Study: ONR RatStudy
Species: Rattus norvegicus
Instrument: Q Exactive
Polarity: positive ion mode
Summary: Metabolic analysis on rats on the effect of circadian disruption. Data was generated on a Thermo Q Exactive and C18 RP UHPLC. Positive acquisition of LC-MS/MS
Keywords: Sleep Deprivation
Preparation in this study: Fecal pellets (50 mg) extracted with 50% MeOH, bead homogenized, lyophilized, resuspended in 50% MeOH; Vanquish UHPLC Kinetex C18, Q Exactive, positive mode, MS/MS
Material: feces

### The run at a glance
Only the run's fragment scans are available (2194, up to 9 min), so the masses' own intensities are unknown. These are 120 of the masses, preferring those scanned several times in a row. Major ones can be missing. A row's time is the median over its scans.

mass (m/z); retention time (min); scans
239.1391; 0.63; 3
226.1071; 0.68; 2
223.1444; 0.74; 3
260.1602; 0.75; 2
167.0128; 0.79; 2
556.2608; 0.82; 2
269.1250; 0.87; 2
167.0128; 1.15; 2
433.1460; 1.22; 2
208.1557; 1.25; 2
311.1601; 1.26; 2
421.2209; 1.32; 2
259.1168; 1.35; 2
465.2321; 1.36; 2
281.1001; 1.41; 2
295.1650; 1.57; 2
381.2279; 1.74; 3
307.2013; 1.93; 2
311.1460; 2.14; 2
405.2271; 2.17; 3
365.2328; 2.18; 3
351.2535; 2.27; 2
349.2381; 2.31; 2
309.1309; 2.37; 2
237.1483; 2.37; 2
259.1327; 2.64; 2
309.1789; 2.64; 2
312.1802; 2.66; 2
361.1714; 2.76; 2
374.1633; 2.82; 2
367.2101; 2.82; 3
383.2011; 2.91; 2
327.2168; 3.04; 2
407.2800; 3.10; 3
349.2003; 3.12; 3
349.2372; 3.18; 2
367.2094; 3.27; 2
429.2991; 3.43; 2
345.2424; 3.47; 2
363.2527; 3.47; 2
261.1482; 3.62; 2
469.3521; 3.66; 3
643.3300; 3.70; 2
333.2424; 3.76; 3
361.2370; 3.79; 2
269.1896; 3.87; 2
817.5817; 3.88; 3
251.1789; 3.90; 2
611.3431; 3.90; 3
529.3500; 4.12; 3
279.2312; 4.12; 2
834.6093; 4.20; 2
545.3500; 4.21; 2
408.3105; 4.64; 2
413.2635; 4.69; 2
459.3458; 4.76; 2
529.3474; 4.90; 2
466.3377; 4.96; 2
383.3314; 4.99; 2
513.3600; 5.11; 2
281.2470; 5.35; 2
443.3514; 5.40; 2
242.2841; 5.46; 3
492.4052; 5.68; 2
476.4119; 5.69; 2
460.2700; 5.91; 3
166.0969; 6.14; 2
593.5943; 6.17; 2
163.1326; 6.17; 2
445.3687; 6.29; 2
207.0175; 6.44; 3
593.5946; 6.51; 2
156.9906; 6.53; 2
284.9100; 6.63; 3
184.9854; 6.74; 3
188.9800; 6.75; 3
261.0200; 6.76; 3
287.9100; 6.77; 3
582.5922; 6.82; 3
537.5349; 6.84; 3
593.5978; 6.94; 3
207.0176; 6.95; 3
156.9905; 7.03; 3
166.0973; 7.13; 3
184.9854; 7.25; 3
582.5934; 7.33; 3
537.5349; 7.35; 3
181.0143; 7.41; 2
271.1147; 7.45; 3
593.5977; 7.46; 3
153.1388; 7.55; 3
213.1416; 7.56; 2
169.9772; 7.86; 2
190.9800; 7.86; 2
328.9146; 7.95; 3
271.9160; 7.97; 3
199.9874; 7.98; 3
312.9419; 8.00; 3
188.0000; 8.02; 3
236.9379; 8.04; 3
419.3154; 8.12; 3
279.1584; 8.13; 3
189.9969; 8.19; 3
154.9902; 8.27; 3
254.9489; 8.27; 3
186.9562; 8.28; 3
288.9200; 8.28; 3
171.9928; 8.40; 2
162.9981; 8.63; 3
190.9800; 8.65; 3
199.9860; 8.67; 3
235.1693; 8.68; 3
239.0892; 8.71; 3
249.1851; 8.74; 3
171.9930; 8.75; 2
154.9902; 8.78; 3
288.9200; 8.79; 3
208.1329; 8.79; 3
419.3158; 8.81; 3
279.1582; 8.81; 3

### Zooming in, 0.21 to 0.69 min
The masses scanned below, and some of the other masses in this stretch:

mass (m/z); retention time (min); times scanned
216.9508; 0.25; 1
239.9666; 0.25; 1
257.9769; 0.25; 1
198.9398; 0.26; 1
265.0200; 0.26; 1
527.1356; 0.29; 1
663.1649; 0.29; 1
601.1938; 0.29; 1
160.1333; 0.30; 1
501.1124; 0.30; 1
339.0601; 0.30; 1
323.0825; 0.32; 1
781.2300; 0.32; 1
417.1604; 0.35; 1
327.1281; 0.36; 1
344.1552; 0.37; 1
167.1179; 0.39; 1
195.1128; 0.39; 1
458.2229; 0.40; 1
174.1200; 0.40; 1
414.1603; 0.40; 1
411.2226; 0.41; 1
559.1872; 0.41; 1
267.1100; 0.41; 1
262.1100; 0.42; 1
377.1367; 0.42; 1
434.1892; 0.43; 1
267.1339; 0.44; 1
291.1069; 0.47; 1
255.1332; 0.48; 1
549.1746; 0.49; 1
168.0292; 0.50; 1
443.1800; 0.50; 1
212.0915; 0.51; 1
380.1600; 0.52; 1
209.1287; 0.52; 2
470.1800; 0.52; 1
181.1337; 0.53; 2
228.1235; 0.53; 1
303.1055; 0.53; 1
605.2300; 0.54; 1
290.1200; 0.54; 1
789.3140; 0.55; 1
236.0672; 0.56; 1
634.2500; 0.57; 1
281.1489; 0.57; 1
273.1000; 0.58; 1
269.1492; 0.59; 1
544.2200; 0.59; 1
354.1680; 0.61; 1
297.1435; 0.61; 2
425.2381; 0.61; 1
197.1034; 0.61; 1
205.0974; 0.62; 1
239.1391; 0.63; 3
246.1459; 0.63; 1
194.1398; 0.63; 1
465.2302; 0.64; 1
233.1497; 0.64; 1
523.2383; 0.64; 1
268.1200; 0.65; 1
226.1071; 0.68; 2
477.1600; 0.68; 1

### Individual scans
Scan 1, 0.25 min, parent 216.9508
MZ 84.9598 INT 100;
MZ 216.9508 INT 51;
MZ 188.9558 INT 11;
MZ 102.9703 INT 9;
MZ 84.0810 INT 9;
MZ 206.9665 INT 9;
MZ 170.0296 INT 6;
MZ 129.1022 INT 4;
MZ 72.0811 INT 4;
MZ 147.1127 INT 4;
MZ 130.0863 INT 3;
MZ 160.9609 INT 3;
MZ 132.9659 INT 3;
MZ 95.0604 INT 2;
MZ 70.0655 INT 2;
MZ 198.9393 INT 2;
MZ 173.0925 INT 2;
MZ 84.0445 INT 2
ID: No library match. No confident formula. Losses from the precursor: CO to 188.9558.

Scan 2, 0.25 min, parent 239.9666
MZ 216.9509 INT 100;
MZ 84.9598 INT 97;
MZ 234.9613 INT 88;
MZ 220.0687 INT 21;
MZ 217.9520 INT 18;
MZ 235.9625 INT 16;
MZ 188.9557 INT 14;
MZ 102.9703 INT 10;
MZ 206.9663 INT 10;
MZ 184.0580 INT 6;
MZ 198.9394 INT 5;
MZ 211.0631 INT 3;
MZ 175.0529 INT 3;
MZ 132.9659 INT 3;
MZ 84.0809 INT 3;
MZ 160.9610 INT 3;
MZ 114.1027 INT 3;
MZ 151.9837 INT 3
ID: Reads as inorganic or metal-containing ion.

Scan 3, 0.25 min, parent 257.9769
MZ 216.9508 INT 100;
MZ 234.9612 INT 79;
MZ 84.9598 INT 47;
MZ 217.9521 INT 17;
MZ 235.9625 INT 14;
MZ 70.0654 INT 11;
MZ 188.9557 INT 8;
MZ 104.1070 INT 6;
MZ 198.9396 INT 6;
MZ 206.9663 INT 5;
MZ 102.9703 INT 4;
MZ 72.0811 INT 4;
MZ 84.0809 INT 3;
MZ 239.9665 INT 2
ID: Reads as inorganic or metal-containing ion.

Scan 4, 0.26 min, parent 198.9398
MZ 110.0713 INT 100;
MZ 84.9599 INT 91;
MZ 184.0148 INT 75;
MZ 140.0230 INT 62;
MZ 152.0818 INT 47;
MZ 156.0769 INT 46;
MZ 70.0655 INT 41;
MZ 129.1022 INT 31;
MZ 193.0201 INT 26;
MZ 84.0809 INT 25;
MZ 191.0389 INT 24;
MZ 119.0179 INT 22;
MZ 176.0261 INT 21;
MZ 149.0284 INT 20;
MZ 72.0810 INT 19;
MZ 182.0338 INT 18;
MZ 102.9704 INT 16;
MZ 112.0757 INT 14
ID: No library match. No confident formula.

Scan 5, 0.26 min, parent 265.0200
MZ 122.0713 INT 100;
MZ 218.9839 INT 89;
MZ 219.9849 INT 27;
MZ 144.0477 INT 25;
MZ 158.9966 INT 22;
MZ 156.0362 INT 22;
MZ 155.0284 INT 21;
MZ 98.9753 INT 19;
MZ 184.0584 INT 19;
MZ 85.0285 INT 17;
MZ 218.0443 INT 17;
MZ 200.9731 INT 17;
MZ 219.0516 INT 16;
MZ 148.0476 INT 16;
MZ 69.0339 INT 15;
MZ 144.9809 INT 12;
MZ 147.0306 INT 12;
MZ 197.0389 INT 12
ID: Reads as inorganic or metal-containing ion. A better scan would help confirm this.

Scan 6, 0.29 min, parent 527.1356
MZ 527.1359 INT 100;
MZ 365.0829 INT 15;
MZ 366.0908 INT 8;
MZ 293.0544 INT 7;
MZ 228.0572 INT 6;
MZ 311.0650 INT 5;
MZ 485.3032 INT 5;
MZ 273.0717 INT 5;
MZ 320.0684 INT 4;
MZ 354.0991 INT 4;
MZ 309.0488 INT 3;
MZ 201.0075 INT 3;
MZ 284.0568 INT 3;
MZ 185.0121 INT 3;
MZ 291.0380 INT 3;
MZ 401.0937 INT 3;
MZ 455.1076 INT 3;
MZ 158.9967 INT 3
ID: Ion formula probably C18H32KO15+. Another ion of the same compound would help confirm this.

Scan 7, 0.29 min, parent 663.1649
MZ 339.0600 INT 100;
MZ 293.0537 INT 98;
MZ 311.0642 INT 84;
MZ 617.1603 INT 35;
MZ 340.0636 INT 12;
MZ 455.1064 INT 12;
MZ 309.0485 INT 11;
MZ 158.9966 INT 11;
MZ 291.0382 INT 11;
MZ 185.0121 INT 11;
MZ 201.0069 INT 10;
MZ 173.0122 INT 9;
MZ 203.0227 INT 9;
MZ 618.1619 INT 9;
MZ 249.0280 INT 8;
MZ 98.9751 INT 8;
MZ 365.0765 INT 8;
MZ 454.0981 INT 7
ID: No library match. No confident formula. Losses from the precursor: CH2O2 to 617.1603, C12H20O10 to 339.0600.

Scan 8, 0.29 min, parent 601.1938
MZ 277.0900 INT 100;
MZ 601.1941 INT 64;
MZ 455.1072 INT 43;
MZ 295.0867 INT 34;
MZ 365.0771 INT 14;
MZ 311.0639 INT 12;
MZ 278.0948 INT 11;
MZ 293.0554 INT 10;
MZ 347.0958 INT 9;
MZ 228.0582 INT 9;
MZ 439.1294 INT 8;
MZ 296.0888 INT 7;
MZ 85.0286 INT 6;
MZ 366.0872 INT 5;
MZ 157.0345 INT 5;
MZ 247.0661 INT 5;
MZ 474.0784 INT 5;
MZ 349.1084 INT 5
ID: Ion C21H38NaO18+, likely [M+Na]+ of C21H38O18; structure open.

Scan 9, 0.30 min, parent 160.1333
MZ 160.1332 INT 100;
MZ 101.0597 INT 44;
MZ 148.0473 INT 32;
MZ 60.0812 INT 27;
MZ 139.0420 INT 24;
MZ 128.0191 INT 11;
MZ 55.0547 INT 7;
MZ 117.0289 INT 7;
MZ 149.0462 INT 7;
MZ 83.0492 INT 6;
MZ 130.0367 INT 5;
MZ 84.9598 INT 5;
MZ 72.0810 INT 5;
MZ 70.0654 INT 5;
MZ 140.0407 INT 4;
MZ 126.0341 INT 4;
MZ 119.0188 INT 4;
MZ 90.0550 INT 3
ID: Ion formula probably C8H18NO2+. A better scan would help confirm this.
Fragment ions:
- 55.0547 C4H7+
- 60.0812 C3H10N+
- 70.0654 C4H8N+ (loss of C4H10O2)
- 72.0810 C4H10N+ (loss of C4H8O2)
- 83.0492 C5H7O+
- 90.0550 C3H8NO2+ (loss of C5H10)
- 101.0597 C5H9O2+ (loss of C3H9N)
- 160.1332 C8H18NO2+ (precursor)

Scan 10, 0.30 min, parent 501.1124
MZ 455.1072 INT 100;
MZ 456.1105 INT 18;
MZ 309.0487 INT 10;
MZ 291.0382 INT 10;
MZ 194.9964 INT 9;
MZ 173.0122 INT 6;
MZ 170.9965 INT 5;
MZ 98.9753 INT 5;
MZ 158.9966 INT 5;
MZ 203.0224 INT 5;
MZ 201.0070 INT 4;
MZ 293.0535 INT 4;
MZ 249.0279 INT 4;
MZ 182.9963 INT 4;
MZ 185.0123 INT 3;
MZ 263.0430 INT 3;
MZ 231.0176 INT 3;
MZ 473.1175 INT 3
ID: Reads as metal adduct ion.

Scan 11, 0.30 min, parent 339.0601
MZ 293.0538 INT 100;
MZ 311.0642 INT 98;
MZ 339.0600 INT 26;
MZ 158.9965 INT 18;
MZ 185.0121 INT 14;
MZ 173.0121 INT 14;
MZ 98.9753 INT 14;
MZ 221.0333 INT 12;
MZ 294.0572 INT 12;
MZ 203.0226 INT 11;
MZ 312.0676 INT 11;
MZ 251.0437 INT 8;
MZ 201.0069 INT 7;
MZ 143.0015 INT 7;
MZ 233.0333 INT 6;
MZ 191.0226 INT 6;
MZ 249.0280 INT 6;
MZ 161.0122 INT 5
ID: Reads as metal adduct ion.

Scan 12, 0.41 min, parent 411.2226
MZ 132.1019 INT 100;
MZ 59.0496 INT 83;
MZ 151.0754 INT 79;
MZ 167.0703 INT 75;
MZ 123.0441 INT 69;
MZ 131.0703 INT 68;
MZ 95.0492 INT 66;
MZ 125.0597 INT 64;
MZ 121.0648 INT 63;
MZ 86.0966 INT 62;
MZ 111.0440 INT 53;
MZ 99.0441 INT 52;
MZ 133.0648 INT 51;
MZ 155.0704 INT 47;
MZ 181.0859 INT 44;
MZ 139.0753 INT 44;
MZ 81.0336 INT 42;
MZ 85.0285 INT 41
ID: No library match. No confident formula. By mass alone: 86.0966 C5H12N+, 85.0285 C4H5O2+, 59.0496 C3H7O+.

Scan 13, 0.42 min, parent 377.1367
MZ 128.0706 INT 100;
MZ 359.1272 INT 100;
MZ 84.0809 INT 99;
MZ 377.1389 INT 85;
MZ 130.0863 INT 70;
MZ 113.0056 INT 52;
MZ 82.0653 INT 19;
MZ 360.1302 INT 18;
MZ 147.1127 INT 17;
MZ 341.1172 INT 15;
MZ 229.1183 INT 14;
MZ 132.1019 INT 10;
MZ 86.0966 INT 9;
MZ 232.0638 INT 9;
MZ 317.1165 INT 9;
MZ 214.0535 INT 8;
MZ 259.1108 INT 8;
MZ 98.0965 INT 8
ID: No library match. Formula candidates: C15H25N2O7S+ 0.47. Losses from the precursor: H2O to 359.1272, 2 H2O to 341.1172. By mass alone: 147.1127 C6H15N2O2+, 98.0965 C6H12N+, 86.0966 C5H12N+, 84.0809 C5H10N+, 82.0653 C5H8N+.

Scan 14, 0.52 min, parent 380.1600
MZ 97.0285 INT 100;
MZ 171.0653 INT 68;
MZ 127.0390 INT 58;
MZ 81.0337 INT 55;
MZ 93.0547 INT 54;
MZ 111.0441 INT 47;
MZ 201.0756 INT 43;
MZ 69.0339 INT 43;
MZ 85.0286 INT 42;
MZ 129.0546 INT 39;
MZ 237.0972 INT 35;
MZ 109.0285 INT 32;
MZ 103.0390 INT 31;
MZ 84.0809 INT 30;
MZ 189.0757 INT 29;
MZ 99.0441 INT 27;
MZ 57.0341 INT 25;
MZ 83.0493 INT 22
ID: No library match. Formula candidates: C21H22N3O4+ 0.62. If right, neutral C21H21N3O4, [M+H]+. If C21H22N3O4+: fragments: 171.0653 C8H11O4+, 129.0546 C6H9O3+, 127.0390 C6H7O3+, 111.0441 C6H7O2+, 109.0285 C6H5O2+, 103.0390 C4H7O3+, 99.0441 C5H7O2+, 97.0285 C5H5O2+, 93.0547 C3H9O3+, 85.0286 C4H5O2+, 84.0809 C5H10N+, 83.0493 C5H7O+, 81.0337 C5H5O+, 69.0339 C4H5O+, 57.0341 C3H5O+.

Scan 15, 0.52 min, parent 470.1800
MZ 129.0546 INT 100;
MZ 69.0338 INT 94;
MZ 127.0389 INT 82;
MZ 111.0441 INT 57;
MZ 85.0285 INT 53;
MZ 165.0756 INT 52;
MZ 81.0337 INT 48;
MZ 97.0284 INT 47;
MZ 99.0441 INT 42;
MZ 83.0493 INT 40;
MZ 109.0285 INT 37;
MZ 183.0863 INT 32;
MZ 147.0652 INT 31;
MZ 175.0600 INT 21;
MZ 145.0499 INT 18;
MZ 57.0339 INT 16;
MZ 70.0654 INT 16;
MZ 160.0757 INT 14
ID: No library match. Formula candidates: C25H28NO8+ 0.33. By mass alone: 85.0285 C4H5O2+, 70.0654 C4H8N+, 57.0339 C3H5O+.

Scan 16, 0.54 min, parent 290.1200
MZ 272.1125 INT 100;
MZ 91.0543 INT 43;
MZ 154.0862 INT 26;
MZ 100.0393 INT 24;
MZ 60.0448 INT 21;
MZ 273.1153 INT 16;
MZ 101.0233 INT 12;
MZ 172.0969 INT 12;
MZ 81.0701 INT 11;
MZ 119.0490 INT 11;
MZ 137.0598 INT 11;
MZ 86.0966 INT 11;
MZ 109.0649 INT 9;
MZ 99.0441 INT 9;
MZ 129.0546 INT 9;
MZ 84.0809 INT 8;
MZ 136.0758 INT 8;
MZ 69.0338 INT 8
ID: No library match. No confident formula. By mass alone: 100.0393 C4H6NO2+, 91.0543 C7H7+, 86.0966 C5H12N+, 84.0809 C5H10N+, 81.0701 C6H9+, 60.0448 C2H6NO+.

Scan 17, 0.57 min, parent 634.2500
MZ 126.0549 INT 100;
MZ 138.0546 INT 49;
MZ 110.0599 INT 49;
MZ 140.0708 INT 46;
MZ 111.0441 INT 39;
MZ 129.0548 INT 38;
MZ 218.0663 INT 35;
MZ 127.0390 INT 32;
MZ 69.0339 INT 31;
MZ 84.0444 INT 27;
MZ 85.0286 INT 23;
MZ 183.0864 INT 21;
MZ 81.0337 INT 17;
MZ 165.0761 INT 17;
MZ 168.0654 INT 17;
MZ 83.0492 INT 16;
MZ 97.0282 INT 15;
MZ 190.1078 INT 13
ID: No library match. Formula candidates: C31H40NO13+ 0.19. By mass alone: 85.0286 C4H5O2+, 84.0444 C4H6NO+.

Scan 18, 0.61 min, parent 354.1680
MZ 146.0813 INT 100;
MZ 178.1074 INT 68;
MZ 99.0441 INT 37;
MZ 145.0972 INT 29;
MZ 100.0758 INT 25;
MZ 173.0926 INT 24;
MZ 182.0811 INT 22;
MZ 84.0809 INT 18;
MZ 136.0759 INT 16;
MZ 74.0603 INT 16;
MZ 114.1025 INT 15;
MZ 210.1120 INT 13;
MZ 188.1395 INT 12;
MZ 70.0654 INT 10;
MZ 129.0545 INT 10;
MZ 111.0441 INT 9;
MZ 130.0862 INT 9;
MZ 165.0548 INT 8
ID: Ion formula probably C16H24N3O6+. A better scan would help confirm this.
Structure candidates for C16H23N3O6 [M+H]+, most likely first:
- Thr-Ala-Tyr, CC(NC(=O)C(N)C(C)O)C(=O)NC(Cc1ccc(O)cc1)C(=O)O, p=6%
- Ala-Thr-Tyr, CC(N)C(=O)NC(C(=O)NC(Cc1ccc(O)cc1)C(=O)O)C(C)O, p=6%
- none of these, p=88%
Fragment ions:
- 70.0654 C4H8N+
- 74.0603 C3H8NO+
- 84.0809 C5H10N+
- 99.0441 C5H7O2+
- 100.0758 C5H10NO+
- 111.0441 C6H7O2+
- 114.1025 C5H12N3+
- 129.0545 C6H9O3+
- 130.0862 C6H12NO2+
- 136.0759 C8H10NO+
- 145.0972 C6H13N2O2+
- 146.0813 C6H12NO3+
- 165.0548 C9H9O3+
- 173.0926 C7H13N2O3+
- 178.1074 C7H16NO4+
- 182.0811 C9H12NO3+
- 188.1395 C8H18N3O2+
- 210.1120 C11H16NO3+

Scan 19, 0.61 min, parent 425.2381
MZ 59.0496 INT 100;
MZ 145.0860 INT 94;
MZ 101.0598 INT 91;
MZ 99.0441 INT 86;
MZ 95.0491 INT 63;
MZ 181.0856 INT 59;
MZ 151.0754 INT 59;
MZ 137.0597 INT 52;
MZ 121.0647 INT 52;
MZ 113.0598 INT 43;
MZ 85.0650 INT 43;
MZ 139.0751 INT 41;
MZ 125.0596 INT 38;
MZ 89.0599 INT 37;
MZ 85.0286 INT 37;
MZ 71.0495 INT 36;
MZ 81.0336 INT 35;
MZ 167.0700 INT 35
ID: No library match. Formula candidates: C19H37O10+ 0.50. If right, neutral C19H36O10, [M+H]+. If C19H37O10+: fragments: 181.0856 C10H13O3+, 167.0700 C9H11O3+, 151.0754 C9H11O2+, 145.0860 C7H13O3+, 139.0751 C8H11O2+, 137.0597 C8H9O2+, 125.0596 C7H9O2+, 121.0647 C8H9O+, 113.0598 C6H9O2+, 101.0598 C5H9O2+, 99.0441 C5H7O2+, 95.0491 C6H7O+, 89.0599 C4H9O2+, 85.0650 C5H9O+, 85.0286 C4H5O2+, 81.0336 C5H5O+, 71.0495 C4H7O+, 59.0496 C3H7O+.

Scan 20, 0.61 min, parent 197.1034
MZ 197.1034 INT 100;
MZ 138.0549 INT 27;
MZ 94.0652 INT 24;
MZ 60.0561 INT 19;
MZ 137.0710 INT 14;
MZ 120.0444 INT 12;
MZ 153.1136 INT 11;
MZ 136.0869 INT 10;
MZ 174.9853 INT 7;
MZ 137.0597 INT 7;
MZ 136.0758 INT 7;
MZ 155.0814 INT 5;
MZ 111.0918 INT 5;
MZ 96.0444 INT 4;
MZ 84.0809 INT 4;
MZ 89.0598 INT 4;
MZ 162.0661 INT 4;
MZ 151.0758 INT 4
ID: Ion formula probably C8H13N4O2+.
Fragment ions:
- 84.0809 C5H10N+
- 94.0652 C6H8N+
- 96.0444 C5H6NO+
- 111.0918 C6H11N2+ (loss of C2H2N2O2)
- 120.0444 C7H6NO+ (loss of CH7N3O)
- 136.0869 C7H10N3+ (loss of CH3NO2)
- 137.0710 C7H9N2O+ (loss of CH4N2O)
- 138.0549 C7H8NO2+ (loss of CH5N3)
- 153.1136 C7H13N4+ (loss of CO2)
- 155.0814 C7H11N2O2+ (loss of CH2N2)
- 162.0661 C8H8N3O+ (loss of H2O + NH3)
- 197.1034 C8H13N4O2+ (precursor)

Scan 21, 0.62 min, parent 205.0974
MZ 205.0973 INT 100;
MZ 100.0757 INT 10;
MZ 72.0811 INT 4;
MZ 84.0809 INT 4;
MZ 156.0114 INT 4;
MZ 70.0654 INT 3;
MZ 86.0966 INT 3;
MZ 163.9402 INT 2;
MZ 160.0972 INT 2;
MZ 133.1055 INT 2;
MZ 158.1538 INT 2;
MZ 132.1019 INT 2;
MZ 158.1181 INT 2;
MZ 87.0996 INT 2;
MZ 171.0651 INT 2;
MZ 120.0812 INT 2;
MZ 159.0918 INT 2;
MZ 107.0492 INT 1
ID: Ion C11H13N2O2+, likely [M+H]+ of C11H12N2O2; structure open.

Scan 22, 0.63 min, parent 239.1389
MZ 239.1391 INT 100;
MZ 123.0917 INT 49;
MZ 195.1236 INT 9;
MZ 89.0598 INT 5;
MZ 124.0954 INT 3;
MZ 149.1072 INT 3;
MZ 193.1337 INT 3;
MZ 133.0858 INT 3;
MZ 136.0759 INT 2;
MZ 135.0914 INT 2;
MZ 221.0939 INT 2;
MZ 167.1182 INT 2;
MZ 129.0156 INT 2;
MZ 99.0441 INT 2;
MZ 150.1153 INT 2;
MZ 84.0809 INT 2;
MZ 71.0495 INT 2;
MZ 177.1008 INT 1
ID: Ion C12H19N2O3+, likely [M+H]+ of C12H18N2O3; structure open.
Fragment ions:
- 123.0917 C7H11N2+
- 135.0914 C8H11N2+
- 136.0759 C8H10NO+
- 149.1072 C9H13N2+ (loss of C3H6O3)
- 167.1182 C9H15N2O+ (loss of C3H4O2)
- 193.1337 C11H17N2O+ (loss of CH2O2)
- 239.1391 C12H19N2O3+ (precursor)

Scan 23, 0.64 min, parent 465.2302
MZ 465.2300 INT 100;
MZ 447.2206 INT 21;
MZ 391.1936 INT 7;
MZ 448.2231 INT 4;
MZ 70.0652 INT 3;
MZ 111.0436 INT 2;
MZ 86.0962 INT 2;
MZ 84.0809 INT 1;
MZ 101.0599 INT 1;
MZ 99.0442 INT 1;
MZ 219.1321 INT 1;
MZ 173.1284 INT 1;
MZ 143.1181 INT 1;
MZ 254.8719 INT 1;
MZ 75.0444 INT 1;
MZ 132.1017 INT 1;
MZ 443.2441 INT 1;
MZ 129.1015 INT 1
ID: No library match. No confident formula. Losses from the precursor: H2O to 447.2206. By mass alone: 86.0962 C5H12N+, 84.0809 C5H10N+, 70.0652 C4H8N+.

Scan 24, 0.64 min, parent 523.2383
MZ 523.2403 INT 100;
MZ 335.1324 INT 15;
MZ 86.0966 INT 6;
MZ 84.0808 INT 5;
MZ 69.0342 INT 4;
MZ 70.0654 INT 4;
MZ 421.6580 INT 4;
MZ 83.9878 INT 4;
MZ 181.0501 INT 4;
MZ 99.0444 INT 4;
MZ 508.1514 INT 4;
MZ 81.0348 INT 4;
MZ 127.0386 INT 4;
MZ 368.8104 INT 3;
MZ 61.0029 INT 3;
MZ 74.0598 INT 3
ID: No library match. No confident formula. By mass alone: 86.0966 C5H12N+, 84.0808 C5H10N+, 74.0598 C3H8NO+, 70.0654 C4H8N+, 69.0342 C4H5O+.

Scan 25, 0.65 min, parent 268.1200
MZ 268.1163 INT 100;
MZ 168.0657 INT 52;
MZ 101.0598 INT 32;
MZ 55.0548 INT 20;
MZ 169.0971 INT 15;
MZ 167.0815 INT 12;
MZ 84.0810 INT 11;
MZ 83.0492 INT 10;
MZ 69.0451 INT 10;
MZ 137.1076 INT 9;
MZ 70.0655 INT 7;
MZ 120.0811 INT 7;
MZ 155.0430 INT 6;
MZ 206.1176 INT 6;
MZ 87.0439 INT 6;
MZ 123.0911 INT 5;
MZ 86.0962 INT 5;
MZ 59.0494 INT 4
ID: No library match. No confident formula. By mass alone: 137.1076 C8H13N2+, 123.0911 C7H11N2+, 120.0811 C8H10N+, 87.0439 C4H7O2+, 86.0962 C5H12N+, 84.0810 C5H10N+, 70.0655 C4H8N+, 69.0451 C3H5N2+, 59.0494 C3H7O+, 55.0548 C4H7+.

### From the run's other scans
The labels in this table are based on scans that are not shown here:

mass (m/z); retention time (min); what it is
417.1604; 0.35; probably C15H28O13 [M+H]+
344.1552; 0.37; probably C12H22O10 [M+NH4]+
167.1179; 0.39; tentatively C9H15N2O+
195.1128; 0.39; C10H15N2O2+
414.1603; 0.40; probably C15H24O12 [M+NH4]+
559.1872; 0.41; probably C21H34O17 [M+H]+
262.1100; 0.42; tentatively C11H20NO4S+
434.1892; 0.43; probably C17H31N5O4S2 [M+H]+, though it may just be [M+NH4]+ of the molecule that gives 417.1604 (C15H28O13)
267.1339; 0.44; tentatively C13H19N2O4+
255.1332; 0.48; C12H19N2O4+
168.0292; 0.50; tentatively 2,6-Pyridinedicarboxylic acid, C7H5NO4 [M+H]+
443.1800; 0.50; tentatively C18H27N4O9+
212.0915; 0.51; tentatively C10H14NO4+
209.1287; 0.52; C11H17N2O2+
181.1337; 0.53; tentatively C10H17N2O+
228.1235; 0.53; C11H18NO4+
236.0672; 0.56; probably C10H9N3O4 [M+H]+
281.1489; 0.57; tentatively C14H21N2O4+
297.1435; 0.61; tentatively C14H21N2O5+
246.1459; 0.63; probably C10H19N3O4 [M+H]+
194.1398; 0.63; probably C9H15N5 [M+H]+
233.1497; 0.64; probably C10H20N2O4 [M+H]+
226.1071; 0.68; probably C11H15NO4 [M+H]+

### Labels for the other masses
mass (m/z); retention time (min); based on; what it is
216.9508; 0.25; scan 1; unknown
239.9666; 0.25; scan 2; probably an inorganic or metal-containing ion
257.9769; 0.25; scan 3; probably an inorganic or metal-containing ion
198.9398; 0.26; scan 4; unknown
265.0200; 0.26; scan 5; probably an inorganic or metal-containing ion
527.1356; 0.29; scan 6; tentatively C18H32KO15+
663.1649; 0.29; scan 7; unknown
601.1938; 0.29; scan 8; probably C21H38O18 [M+Na]+
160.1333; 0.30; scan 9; tentatively C8H18NO2+
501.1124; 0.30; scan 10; probably a metal adduct ion
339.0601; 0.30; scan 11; probably a metal adduct ion
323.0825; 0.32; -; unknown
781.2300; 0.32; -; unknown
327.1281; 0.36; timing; probably [M+H]+ of the molecule that gives 344.1552 (C12H22O10)
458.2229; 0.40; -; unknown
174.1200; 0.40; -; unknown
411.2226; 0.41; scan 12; unknown
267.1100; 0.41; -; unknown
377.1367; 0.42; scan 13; unknown
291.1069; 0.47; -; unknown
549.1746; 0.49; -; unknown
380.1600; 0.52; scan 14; unknown
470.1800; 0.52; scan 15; unknown
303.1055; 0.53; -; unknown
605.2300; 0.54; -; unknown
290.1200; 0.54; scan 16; unknown
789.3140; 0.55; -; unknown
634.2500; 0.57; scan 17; unknown
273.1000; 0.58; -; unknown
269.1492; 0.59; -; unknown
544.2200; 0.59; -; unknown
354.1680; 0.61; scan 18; tentatively C16H24N3O6+
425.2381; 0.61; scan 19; unknown
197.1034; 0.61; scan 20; tentatively C8H13N4O2+
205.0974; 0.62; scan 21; probably C11H12N2O2 [M+H]+
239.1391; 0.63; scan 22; probably C12H18N2O3 [M+H]+
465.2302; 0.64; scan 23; unknown
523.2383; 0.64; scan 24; unknown
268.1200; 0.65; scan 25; unknown
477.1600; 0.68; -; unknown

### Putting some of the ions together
- At 0.37 min, 2 masses probably come from one molecule, C12H22O10: 344.1552 [M+NH4]+ and 327.1281 [M+H]+.